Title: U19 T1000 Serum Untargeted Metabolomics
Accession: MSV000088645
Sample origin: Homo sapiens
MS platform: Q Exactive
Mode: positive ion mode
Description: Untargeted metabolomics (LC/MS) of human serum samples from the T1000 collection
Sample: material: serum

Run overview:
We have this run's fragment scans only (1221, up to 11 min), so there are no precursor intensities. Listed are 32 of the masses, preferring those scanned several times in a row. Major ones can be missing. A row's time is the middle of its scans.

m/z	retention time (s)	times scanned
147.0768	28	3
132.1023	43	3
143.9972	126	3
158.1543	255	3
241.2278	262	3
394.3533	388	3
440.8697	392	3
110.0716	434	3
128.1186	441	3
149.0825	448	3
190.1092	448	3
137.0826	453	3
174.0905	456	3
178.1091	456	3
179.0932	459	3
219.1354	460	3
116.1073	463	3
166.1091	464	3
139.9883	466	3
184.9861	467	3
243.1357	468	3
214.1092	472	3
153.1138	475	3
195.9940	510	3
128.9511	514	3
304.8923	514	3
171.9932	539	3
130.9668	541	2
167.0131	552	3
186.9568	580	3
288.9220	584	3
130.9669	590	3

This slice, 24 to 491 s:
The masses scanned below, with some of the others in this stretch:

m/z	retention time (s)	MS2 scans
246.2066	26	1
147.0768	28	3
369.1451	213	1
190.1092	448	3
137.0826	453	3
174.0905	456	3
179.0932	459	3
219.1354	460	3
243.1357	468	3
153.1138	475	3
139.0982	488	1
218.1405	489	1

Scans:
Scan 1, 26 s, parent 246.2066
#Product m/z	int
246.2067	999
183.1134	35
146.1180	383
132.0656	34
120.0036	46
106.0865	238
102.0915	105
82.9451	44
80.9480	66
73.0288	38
Composition C13H28NO3+; not identified further. (p = 1.00).
Peak formulas, by exact mass:
  73.0288 C3H5O2+
  102.0915 C5H12NO+
  106.0865 C4H12NO2+
  132.0656 C5H10NO3+
  146.1180 C7H16NO2+
  246.2067 precursor

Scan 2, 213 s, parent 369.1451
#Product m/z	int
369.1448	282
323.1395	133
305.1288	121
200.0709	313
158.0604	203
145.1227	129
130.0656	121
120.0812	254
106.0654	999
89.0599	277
C20H21N2O5+; most likely C20H20N2O5 as [M+H]+. No structure assigned. (p = 0.81). Likely class: Carboxylic acids and derivatives.
Peak formulas, by exact mass:
  106.0654 C7H8N+
  120.0812 C8H10N+
  130.0656 C9H8N+
  158.0604 C10H8NO+
  200.0709 C12H10NO2+
  305.1288 C19H17N2O2+
  323.1395 C19H19N2O3+
  369.1448 precursor

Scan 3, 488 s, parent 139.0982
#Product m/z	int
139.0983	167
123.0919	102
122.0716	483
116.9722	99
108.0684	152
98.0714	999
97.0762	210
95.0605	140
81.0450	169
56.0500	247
Composition C6H11N4+; not identified further. (p = 1.00).
Peak formulas, by exact mass:
  56.0500 C3H6N+
  81.0450 C4H5N2+
  95.0605 C5H7N2+
  97.0762 C5H9N2+
  98.0714 C4H8N3+
  122.0716 C6H8N3+
  139.0983 precursor

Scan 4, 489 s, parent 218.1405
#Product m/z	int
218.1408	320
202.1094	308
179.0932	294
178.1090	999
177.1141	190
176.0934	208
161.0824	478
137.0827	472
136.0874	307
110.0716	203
Tentative composition C11H16N5+. This ion alone may not settle the call. (p = 0.88).
Peak formulas, by exact mass:
  110.0716 C5H8N3+
  136.0874 C7H10N3+
  137.0827 C6H9N4+
  161.0824 C8H9N4+
  176.0934 C8H10N5+
  178.1090 C8H12N5+
  202.1094 C10H12N5+
  218.1408 precursor

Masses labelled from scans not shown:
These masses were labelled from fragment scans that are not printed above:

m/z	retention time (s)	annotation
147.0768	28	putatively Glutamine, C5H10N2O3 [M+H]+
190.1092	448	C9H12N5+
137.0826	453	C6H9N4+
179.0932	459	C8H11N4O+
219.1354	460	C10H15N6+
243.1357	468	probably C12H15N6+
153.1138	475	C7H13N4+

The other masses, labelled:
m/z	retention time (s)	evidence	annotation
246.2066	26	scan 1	C13H28NO3+
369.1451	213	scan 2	probably C20H20N2O5 [M+H]+
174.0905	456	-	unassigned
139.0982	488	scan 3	C6H11N4+
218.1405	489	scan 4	tentatively C11H16N5+